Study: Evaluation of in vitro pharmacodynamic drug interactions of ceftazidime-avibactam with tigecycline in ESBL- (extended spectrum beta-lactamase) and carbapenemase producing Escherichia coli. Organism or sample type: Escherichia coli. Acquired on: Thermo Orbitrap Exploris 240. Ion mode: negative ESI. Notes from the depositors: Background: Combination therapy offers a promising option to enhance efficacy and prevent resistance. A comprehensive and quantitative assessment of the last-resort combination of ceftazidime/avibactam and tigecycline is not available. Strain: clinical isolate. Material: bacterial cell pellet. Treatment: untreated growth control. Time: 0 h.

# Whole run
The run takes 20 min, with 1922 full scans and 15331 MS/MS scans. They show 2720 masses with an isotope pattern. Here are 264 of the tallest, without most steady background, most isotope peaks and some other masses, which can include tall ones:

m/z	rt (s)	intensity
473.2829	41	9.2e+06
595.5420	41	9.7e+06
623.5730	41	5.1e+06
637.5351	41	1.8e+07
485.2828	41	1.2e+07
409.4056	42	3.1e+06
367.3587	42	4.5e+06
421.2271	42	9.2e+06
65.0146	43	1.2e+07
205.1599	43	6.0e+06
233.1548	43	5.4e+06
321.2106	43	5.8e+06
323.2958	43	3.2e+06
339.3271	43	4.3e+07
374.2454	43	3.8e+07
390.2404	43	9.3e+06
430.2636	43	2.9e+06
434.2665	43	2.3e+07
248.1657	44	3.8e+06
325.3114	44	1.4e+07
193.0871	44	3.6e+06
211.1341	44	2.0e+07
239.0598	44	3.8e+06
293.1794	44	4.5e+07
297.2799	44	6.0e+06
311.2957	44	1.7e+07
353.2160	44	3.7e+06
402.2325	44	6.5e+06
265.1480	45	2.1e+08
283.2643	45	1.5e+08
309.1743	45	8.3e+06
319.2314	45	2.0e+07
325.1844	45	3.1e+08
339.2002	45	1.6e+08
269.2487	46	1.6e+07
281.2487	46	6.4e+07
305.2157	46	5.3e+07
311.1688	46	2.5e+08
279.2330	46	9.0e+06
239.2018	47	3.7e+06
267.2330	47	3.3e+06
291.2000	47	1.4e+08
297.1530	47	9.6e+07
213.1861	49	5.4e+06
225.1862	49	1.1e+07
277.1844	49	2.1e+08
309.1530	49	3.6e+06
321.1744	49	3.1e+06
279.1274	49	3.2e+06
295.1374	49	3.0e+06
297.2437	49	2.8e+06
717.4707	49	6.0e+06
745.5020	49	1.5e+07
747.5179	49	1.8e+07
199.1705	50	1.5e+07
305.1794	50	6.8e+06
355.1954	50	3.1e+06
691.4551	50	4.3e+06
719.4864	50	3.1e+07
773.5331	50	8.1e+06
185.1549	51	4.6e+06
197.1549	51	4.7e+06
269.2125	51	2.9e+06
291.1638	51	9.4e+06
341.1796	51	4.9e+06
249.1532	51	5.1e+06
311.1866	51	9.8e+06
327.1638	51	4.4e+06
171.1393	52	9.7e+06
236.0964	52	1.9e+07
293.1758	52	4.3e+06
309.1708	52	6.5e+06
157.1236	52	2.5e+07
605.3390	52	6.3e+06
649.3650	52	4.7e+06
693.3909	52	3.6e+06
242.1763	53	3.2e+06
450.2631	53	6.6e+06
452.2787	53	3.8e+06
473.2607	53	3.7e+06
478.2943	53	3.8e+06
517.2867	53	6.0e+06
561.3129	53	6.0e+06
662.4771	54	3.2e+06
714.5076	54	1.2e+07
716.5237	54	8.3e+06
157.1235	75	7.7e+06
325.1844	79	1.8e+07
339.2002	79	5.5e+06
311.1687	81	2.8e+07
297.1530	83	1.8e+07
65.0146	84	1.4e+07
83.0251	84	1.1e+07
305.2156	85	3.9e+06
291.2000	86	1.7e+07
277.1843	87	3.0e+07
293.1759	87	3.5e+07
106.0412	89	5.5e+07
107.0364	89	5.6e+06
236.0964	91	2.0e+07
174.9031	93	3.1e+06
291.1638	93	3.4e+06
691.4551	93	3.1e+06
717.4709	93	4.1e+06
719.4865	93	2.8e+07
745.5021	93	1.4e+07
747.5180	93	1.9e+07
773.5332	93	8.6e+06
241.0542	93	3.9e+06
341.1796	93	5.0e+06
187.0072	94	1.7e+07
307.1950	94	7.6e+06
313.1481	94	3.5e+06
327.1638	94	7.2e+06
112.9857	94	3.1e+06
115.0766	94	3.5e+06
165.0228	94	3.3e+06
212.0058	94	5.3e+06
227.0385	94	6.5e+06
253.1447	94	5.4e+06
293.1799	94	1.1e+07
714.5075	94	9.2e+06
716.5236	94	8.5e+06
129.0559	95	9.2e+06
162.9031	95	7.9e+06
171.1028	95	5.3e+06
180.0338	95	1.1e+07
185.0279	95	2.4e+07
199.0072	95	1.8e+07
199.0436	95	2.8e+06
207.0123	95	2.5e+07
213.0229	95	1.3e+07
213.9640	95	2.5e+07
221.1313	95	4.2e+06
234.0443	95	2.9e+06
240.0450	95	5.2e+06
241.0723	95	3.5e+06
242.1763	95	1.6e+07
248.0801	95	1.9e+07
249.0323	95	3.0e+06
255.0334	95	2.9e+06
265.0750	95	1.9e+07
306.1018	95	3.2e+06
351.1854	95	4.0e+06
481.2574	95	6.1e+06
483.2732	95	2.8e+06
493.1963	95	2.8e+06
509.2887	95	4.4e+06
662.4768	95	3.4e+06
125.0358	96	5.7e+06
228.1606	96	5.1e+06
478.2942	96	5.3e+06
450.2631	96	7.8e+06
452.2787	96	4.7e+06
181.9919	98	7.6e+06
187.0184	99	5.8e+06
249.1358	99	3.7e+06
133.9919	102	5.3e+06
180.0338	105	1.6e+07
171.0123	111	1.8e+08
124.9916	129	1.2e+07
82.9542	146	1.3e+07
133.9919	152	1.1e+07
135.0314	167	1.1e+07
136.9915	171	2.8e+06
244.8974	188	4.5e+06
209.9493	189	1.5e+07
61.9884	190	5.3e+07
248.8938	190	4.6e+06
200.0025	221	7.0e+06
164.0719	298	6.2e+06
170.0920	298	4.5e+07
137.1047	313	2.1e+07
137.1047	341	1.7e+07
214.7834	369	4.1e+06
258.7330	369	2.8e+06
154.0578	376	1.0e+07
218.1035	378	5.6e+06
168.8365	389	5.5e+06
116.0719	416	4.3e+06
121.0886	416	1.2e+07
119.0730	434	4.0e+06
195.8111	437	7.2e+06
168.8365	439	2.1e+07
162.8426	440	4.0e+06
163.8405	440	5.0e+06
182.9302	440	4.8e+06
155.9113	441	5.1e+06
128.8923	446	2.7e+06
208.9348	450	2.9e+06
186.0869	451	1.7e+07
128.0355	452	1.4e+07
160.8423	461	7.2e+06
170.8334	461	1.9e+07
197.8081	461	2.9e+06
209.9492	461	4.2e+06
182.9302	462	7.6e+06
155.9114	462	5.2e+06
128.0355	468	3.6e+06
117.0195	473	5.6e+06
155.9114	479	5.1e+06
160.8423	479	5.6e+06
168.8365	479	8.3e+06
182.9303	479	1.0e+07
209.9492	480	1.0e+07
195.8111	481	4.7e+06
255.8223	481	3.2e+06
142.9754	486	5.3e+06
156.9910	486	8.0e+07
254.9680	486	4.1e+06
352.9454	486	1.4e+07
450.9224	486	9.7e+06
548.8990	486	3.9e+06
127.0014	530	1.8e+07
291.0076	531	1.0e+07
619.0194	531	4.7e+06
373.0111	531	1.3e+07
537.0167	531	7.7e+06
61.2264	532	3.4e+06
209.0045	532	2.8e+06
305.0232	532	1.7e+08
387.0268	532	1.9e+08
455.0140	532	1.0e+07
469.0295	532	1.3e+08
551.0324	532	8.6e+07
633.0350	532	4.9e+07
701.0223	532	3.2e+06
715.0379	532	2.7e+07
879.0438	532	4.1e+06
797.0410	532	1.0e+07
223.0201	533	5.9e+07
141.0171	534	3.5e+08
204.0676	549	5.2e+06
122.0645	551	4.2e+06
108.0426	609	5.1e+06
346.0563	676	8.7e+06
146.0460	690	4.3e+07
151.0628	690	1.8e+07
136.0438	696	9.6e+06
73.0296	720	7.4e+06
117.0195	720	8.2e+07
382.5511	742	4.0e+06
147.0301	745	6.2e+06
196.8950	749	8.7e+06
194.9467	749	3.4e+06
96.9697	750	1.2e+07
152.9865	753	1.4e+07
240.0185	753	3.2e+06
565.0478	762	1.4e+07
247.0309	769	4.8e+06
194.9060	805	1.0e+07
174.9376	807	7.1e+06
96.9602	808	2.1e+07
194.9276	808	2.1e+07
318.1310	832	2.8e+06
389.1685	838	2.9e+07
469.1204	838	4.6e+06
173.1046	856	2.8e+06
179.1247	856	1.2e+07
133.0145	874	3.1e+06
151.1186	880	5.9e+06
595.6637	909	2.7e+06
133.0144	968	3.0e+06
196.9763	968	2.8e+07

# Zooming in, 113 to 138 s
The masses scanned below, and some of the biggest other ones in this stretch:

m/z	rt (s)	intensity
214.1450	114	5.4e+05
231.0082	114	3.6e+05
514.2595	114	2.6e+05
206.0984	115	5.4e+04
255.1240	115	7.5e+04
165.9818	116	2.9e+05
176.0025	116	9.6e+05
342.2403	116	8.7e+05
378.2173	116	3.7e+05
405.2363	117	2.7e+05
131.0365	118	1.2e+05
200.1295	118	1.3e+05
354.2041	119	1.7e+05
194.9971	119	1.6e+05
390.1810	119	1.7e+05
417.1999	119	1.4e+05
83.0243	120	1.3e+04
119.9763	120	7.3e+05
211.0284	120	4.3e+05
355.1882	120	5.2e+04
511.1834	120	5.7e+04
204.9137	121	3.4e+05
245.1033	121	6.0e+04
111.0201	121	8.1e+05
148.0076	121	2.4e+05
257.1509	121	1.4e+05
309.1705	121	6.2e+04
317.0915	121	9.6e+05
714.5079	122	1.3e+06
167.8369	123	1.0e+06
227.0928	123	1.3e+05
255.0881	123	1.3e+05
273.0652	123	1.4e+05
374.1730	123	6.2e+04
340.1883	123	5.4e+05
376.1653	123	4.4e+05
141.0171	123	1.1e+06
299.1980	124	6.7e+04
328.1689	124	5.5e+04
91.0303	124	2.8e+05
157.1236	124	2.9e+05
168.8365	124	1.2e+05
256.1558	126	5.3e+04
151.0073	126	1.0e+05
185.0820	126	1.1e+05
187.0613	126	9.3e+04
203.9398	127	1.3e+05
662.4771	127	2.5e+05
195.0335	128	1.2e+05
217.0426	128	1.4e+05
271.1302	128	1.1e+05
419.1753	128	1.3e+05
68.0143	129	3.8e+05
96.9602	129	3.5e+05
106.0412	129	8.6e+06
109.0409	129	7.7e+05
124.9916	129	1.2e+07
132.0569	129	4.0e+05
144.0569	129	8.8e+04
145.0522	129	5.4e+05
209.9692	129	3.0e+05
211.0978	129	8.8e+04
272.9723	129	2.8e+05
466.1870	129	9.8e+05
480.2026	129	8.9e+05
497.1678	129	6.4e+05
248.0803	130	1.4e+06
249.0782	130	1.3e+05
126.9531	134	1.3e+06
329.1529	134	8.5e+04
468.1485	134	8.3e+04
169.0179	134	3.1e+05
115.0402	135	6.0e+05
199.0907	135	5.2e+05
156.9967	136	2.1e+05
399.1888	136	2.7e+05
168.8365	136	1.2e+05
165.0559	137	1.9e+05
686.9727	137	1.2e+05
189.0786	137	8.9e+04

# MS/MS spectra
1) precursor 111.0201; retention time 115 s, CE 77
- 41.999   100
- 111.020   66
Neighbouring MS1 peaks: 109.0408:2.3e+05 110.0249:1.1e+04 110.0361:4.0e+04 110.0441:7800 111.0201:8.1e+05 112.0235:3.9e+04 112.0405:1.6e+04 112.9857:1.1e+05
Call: The ion is C4H3N2O2-. This scan alone may not settle the call.
Peak formulas, by exact mass:
41.999 CNO- loss of C3H3NO
111.020 precursor

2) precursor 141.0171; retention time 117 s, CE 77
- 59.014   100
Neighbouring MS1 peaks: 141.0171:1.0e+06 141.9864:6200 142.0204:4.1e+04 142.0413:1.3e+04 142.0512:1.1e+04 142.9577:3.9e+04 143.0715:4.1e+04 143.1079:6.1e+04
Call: Ion formula probably C4H6NaO4-. This ion alone may not settle the call.
Peak formulas, by exact mass:
59.014 C2H3O2- loss of C2H3NaO2

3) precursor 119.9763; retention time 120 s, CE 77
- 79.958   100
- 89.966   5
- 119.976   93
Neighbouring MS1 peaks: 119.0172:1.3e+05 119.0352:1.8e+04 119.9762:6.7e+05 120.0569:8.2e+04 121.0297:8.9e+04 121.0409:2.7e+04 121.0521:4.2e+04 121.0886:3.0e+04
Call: [M-H]- of C2H3NO3S; best candidate, uncertain: cyanomethanesulfonic acid, N#CCS(=O)(=O)O.
Peak formulas, by exact mass:
89.966 CNO2S- loss of CH2O
119.976 precursor
Ranked candidates for C2H3NO3S [M-H]-:
0.53 cyanomethanesulfonic acid, N#CCS(=O)(=O)O
0.04 1H-azirine-2-sulfonic acid, O=S(=O)(O)C1=CN1
0.03 N-(oxomethylidene)methanesulfonamide, CS(=O)(=O)N=C=O
0.03 methyl azanylidynemethanesulfonate, COS(=O)(=O)C#N
0.37 something else

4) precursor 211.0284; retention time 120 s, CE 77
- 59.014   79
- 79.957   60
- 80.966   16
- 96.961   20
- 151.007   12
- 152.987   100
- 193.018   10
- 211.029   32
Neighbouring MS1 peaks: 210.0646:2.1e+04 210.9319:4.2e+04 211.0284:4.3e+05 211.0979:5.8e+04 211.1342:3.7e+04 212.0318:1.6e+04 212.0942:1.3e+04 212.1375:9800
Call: The ion is C6H11O6S-.
Peak formulas, by exact mass:
59.014 C2H3O2-
80.966 HO3S-
96.961 HO4S-
151.007 C4H7O4S- loss of C2H4O2
152.987 C3H5O5S- loss of C3H6O
193.018 C6H9O5S- loss of H2O
211.029 precursor

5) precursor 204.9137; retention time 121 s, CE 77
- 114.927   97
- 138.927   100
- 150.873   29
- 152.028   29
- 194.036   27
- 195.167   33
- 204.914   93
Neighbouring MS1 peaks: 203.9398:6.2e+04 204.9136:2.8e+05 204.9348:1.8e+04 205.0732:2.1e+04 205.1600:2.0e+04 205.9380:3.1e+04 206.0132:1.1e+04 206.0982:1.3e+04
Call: Likely inorganic or metal-containing ion.

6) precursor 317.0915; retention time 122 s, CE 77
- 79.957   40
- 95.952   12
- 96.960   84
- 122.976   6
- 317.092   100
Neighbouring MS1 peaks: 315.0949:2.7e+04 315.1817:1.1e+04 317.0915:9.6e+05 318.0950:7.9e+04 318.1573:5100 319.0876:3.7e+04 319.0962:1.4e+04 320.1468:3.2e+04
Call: Likely calcium adduct ion: CaC12H21O7-.

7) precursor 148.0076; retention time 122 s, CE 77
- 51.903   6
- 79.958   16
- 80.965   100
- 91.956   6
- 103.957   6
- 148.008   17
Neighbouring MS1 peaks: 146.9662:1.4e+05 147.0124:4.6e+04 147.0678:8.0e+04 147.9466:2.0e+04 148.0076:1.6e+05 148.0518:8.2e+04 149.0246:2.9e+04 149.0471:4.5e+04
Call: Likely formula C4H7NO3S ([M-H]-, ion C4H6NO3S-).
Peak formulas, by exact mass:
80.965 HO3S- loss of C4H5N
148.008 precursor
Ranked candidates for C4H7NO3S [M-H]-:
0.14 2-aminobut-3-yne-1-sulfonic acid, C#CC(N)CS(=O)(=O)O
0.10 2-cyanopropane-1-sulfonic acid, CC(C#N)CS(=O)(=O)O
0.09 buta-1,3-dienylsulfamic acid, C=CC=CNS(=O)(=O)O
0.67 something else

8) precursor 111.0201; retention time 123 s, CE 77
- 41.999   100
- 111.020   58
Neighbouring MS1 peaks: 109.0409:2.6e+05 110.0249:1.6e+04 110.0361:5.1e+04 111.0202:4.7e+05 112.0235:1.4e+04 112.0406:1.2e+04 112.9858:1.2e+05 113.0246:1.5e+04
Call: The ion is C4H3N2O2-.
Peak formulas, by exact mass:
41.999 CNO- loss of C3H3NO
111.020 precursor

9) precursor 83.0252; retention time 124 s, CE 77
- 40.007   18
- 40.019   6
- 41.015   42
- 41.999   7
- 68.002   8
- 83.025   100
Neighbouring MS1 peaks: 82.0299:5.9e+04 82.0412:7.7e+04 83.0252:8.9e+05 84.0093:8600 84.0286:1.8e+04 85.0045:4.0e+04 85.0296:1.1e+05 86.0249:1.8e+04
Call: Likely formula C3H4N2O ([M-H]-, ion C3H3N2O-).
Peak formulas, by exact mass:
40.019 C2H2N- loss of HNCO
41.999 CNO- loss of C2H3N
68.002 C2N2O-•
83.025 precursor
Ranked candidates for C3H4N2O [M-H]-:
0.43 N-cyanoacetamide, CC(=O)NC#N
0.57 something else

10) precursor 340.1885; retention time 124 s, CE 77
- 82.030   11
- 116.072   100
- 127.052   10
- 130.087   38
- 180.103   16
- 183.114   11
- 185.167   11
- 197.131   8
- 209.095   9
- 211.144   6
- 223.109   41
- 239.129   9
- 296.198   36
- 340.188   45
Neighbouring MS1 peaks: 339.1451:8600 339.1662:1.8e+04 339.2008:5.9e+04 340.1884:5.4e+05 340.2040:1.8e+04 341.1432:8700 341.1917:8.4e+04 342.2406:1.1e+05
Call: The ion is C16H26N3O5-.
Peak formulas, by exact mass:
82.030 C4H4NO-
116.072 C5H10NO2-
127.052 C5H7N2O2-
130.087 C6H12NO2-
180.103 C10H14NO2-
183.114 C9H15N2O2-
185.167 C10H21N2O-
197.131 C10H17N2O2-
223.109 C11H15N2O3-
239.129 C13H19O4-
296.198 C15H26N3O3- loss of CO2
340.188 precursor

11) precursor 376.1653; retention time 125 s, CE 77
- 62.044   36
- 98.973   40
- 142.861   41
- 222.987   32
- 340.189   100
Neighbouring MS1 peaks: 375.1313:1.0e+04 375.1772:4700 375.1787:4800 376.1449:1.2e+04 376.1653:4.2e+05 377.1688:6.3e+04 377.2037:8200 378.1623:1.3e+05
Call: Likely formula C16H27N3O5 ([M+Cl]-, ion C16H27ClN3O5-). This ion alone may not settle the call.
Peak formulas, by exact mass:
340.189 C16H26N3O5- loss of HCl

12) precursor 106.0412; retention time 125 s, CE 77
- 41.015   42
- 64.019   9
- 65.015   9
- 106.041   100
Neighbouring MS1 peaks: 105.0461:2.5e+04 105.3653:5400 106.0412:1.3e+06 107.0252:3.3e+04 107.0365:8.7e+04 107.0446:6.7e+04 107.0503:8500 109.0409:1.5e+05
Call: The ion is C5H4N3-.
Peak formulas, by exact mass:
64.019 C4H2N- loss of CH2N2
65.015 C3HN2- loss of C2H3N
106.041 precursor

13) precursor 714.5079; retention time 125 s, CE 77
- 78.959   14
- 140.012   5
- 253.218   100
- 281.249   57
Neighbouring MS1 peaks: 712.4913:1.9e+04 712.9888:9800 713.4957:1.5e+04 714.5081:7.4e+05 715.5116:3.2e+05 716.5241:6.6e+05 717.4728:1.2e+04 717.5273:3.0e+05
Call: phosphatidylethanolamine; PE 16:1_18:1; C39H74NO8P; [M-H]-.
Peak formulas, by exact mass:
78.959 O3P-
140.012 C2H7NO4P-
253.218 C16H29O2-
281.249 C18H33O2-

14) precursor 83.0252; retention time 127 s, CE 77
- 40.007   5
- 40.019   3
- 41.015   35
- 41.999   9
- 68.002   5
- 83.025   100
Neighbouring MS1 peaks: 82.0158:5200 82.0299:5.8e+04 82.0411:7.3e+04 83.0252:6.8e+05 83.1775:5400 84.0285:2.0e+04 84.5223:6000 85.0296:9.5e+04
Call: Likely formula C3H4N2O ([M-H]-, ion C3H3N2O-).
Peak formulas, by exact mass:
40.019 C2H2N- loss of HNCO
41.999 CNO- loss of C2H3N
68.002 C2N2O-•
83.025 precursor
Ranked candidates for C3H4N2O [M-H]-:
0.43 N-cyanoacetamide, CC(=O)NC#N
0.57 something else

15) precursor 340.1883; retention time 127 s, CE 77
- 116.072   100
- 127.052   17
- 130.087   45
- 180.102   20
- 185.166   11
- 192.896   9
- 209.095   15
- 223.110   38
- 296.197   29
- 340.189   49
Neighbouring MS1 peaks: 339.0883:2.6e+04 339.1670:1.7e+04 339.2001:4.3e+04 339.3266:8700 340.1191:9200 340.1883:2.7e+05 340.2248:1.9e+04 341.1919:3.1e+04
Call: Appears at about the same time as scan 11, and the two masses fit one molecule, C16H27N3O5, as [M+Cl]- there and [M-H]- here. That would make the ion C16H26N3O5-.
Peak formulas, by exact mass:
116.072 C5H10NO2-
127.052 C5H7N2O2-
130.087 C6H12NO2-
180.102 C10H14NO2-
185.166 C10H21N2O-
223.110 C11H15N2O3-
340.189 precursor

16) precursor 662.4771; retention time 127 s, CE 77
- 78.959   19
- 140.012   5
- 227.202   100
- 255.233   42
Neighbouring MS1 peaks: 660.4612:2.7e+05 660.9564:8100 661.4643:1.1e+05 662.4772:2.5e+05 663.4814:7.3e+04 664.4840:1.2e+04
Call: [M-H]- of PE 14:0_16:0, C35H70NO8P (rule-based lipid annotation).
Peak formulas, by exact mass:
78.959 O3P-
140.012 C2H7NO4P-
227.202 C14H27O2-
255.233 C16H31O2-

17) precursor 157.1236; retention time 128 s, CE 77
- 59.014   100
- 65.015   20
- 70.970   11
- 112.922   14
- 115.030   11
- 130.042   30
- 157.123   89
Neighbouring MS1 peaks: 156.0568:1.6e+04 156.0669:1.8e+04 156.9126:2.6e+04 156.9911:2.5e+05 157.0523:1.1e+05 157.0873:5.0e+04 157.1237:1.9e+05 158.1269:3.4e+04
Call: Likely formula C9H18O2 ([M-H]-, ion C9H17O2-).
Peak formulas, by exact mass:
59.014 C2H3O2- loss of C7H14
157.123 precursor
Ranked candidates for C9H18O2 [M-H]-:
0.33 3,5,5-trimethyl-hexanoic acid, CC(CC(=O)O)CC(C)(C)C
0.03 Heptyl acetate, CCCCCCCOC(C)=O
0.64 something else

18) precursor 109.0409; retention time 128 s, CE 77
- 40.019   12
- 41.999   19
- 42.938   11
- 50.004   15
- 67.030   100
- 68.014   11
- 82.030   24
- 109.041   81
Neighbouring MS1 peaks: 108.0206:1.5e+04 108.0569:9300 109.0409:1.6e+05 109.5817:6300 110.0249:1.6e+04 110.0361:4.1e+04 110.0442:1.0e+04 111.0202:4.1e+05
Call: Likely formula C5H6N2O ([M-H]-, ion C5H5N2O-).
Peak formulas, by exact mass:
40.019 C2H2N- loss of C3H3NO
41.999 CNO- loss of C4H5N
50.004 C3N- loss of C2H5NO
67.030 C3H3N2- loss of C2H2O
68.014 C3H2NO- loss of C2H3N
82.030 C4H4NO- loss of HCN
109.041 precursor
Ranked candidates for C5H6N2O [M-H]-:
0.30 N-[(Z)-2-cyanoethenyl]acetamide, CC(=O)NC=CC#N
0.08 N-(1-cyanoethenyl)acetamide, C=C(C#N)NC(C)=O
0.62 something else

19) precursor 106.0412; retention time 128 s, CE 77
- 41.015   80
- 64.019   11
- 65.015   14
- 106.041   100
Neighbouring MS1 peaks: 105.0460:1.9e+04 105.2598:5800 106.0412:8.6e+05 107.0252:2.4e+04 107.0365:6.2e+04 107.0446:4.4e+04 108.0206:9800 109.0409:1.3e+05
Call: Likely formula C5H5N3 ([M-H]-, ion C5H4N3-).
Peak formulas, by exact mass:
64.019 C4H2N- loss of CH2N2
65.015 C3HN2- loss of C2H3N
106.041 precursor
Ranked candidates for C5H5N3 [M-H]-:
0.11 5-ethynyl-1H-imidazol-2-amine, C#Cc1cnc(N)[nH]1
0.04 CC(CC#N)=NC#N (in silico)
0.85 something else

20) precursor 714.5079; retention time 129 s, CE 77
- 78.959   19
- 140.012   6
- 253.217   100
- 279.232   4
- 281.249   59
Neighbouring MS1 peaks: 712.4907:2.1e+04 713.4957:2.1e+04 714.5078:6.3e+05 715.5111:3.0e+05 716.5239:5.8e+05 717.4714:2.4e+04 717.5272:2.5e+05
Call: Fragments are those of a phosphatidylethanolamine. Mass fits PE 16:1_18:1, C39H74NO8P, as [M-H]-.
Peak formulas, by exact mass:
78.959 O3P-
140.012 C2H7NO4P-
253.217 C16H29O2-
279.232 C18H31O2-
281.249 C18H33O2-

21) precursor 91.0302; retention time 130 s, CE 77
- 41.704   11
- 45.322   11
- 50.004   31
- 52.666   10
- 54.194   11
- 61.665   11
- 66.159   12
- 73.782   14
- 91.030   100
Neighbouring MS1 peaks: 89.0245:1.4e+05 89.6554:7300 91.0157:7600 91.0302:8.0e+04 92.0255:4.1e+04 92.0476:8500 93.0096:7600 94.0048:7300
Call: The ion is C5H3N2-. This scan alone may not settle the call.

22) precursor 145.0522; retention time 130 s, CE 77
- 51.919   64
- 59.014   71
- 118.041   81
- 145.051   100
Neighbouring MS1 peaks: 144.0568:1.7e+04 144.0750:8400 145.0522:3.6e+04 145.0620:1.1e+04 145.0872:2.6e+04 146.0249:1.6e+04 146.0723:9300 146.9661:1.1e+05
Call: The ion is C7H5N4-. The spectrum may be mixed.

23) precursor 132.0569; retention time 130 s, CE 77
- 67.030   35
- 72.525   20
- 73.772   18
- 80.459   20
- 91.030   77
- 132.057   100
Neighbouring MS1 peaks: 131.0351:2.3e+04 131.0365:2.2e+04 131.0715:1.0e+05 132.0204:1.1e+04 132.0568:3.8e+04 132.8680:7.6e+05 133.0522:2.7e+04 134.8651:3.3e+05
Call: Likely formula C7H7N3 ([M-H]-, ion C7H6N3-).
Peak formulas, by exact mass:
67.030 C3H3N2- loss of C4H3N
91.030 C5H3N2- loss of C2H3N
132.057 precursor

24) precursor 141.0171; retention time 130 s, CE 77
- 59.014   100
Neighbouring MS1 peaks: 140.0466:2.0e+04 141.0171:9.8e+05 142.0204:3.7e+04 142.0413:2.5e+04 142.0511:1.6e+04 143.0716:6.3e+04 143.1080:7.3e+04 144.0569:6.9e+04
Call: Ion formula probably C4H6NaO4-. This ion alone may not settle the call.
Peak formulas, by exact mass:
59.014 C2H3O2- loss of C2H3NaO2

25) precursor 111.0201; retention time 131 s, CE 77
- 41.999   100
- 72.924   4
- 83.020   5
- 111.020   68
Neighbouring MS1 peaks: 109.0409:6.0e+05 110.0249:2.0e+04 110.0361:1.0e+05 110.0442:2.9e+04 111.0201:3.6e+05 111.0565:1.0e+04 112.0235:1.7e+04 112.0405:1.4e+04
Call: The ion is C4H3N2O2-.
Peak formulas, by exact mass:
41.999 CNO- loss of C3H3NO
111.020 precursor

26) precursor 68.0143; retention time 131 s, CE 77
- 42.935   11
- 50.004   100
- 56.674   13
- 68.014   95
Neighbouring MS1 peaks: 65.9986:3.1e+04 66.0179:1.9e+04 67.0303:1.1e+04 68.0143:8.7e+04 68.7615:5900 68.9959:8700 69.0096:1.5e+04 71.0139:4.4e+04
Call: Appears at about the same time as scan 18, whose fragments include this mass, so it may be a piece formed before the scan. Going by this scan only: Likely formula C3H3NO ([M-H]-, ion C3H2NO-). This scan alone may not settle the call.
Peak formulas, by exact mass:
50.004 C3N- loss of H2O
68.014 precursor
Ranked candidates for C3H3NO [M-H]-:
0.06 2-aminocycloprop-2-en-1-one, Nc1cc1=O
0.04 Propiolamide, C#CC(N)=O
0.03 2-hydroxyprop-2-enenitrile, C=C(O)C#N
0.87 something else

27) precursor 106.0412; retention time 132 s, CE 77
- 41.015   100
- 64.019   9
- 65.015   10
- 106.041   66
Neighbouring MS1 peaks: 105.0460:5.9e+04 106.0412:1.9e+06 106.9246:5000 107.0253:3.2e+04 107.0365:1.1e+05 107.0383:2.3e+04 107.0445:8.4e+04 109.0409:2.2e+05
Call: The ion is C5H4N3-.
Peak formulas, by exact mass:
64.019 C4H2N- loss of CH2N2
65.015 C3HN2- loss of C2H3N
106.041 precursor

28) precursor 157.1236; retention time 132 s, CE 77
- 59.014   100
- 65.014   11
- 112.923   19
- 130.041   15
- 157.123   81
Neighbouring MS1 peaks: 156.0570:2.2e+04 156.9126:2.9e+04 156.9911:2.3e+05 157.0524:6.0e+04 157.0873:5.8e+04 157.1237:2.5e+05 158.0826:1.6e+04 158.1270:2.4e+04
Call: Likely formula C9H18O2 ([M-H]-, ion C9H17O2-).
Peak formulas, by exact mass:
59.014 C2H3O2- loss of C7H14
157.123 precursor
Ranked candidates for C9H18O2 [M-H]-:
0.33 3,5,5-trimethyl-hexanoic acid, CC(CC(=O)O)CC(C)(C)C
0.03 Heptyl acetate, CCCCCCCOC(C)=O
0.64 something else

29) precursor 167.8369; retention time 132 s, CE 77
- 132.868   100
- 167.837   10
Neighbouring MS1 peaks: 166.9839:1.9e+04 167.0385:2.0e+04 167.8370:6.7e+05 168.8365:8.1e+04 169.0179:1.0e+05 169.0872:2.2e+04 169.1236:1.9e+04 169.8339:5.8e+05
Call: Likely inorganic or metal-containing ion. This scan alone may not settle the call.

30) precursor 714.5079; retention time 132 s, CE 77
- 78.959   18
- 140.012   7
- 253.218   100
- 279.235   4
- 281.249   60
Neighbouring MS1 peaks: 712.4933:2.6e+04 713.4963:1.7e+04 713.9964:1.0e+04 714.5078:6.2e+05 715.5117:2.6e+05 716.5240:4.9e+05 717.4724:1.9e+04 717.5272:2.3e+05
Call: [M-H]- of PE 16:1_18:1, C39H74NO8P (rule-based lipid annotation).
Peak formulas, by exact mass:
78.959 O3P-
140.012 C2H7NO4P-
253.218 C16H29O2-
281.249 C18H33O2-

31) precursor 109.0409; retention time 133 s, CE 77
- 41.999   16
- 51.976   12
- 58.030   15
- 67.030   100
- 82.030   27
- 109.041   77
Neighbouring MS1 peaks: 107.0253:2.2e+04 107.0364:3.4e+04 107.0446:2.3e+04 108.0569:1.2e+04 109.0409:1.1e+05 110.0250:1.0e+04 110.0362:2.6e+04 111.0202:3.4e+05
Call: Likely formula C5H6N2O ([M-H]-, ion C5H5N2O-).
Peak formulas, by exact mass:
41.999 CNO- loss of C4H5N
67.030 C3H3N2- loss of C2H2O
82.030 C4H4NO- loss of HCN
109.041 precursor
Ranked candidates for C5H6N2O [M-H]-:
0.09 N-(1-cyanoethenyl)acetamide, C=C(C#N)NC(C)=O
0.09 1-(1H-pyrazol-4-yl)ethanone, CC(=O)c1cn[nH]c1
0.82 something else

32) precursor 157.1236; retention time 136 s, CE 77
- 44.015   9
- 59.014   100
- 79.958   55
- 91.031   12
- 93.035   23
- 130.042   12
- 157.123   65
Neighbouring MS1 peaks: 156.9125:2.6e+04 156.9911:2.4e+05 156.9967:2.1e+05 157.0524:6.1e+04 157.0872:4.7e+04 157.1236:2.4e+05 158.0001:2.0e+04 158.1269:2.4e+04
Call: Likely formula C9H18O2 ([M-H]-, ion C9H17O2-). The spectrum may be mixed.

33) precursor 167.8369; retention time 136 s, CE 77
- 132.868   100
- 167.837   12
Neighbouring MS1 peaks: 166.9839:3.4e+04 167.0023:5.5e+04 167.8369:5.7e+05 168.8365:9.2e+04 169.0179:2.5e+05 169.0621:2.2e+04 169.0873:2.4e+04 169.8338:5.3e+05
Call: Likely inorganic or metal-containing ion. This scan alone may not settle the call.

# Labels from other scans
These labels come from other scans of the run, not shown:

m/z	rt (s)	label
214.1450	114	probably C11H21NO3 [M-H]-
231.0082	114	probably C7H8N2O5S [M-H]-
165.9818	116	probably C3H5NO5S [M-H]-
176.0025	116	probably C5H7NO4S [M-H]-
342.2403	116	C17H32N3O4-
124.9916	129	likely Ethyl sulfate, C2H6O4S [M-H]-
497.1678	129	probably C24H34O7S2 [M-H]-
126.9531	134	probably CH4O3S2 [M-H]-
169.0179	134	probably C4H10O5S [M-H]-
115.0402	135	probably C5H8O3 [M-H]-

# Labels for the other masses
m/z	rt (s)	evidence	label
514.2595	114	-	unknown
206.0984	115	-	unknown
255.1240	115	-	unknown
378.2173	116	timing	probably [M+Cl]- of the molecule that gives 342.2403 (C17H33N3O4)
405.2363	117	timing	probably [M+NO3]- of the molecule that gives 342.2403 (C17H33N3O4)
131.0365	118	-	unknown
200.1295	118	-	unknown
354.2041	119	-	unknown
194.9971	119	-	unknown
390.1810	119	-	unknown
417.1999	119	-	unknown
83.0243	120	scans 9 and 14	probably C3H4N2O [M-H]-
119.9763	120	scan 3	tentatively cyanomethanesulfonic acid, C2H3NO3S [M-H]-
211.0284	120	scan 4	C6H11O6S-
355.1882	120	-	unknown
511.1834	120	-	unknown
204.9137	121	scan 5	probably an inorganic or metal-containing ion
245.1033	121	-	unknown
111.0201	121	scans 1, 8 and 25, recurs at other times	probably C4H3N2O2- (perhaps background, or a peak's tail)
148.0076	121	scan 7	probably C4H7NO3S [M-H]-
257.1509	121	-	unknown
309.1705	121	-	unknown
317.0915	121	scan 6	probably a calcium adduct ion
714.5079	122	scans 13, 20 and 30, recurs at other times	PE 16:1_18:1, C39H74NO8P [M-H]- (perhaps background, or a peak's tail)
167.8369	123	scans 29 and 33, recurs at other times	probably an inorganic or metal-containing ion (perhaps background, or a peak's tail)
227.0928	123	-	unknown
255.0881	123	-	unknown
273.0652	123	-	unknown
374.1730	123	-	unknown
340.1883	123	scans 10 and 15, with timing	probably [M-H]- of the molecule that gives 376.1653 (C16H27N3O5)
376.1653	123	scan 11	probably C16H27N3O5 [M+Cl]-
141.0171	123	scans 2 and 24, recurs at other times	tentatively C4H6NaO4- (perhaps background, or a peak's tail)
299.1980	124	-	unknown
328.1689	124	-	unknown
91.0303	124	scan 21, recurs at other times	probably C5H3N2- (perhaps background, or a peak's tail)
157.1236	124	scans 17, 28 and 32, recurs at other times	probably C9H18O2 [M-H]- (perhaps background, or a peak's tail)
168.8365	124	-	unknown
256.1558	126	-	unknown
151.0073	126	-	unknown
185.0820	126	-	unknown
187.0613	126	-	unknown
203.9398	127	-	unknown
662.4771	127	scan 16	PE 14:0_16:0, C35H70NO8P [M-H]-
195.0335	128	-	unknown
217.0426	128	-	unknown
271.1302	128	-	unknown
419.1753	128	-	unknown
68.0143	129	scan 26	probably C3H3NO [M-H]-
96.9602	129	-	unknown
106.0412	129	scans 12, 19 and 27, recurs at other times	probably C5H5N3 [M-H]- (perhaps background, or a peak's tail)
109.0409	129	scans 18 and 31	probably C5H6N2O [M-H]-
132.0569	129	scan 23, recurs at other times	probably C7H7N3 [M-H]- (perhaps background, or a peak's tail)
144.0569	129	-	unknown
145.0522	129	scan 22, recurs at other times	probably C7H5N4- (the spectrum may be mixed) (perhaps background, or a peak's tail)
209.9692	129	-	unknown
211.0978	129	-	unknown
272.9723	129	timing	probably [2M+Na-2H]- of the molecule that gives 124.9916 (likely Ethyl sulfate)
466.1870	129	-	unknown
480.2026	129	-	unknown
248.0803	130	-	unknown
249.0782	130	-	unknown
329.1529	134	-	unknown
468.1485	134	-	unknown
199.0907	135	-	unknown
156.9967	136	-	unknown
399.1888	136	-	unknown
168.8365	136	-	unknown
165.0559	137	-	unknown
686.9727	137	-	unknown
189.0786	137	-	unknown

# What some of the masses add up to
- At 116 s, 3 masses probably come from one molecule, C17H33N3O4: 342.2403 [M-H]-, 378.2173 [M+Cl]- and 405.2363 [M+NO3]-.
- At 123 s, 2 masses probably come from one molecule, C16H27N3O5: 376.1653 [M+Cl]- and 340.1883 [M-H]-.
- At 129 s, 2 masses probably come from one molecule, likely Ethyl sulfate (C2H6O4S): 124.9916 [M-H]- and 272.9723 [2M+Na-2H]-.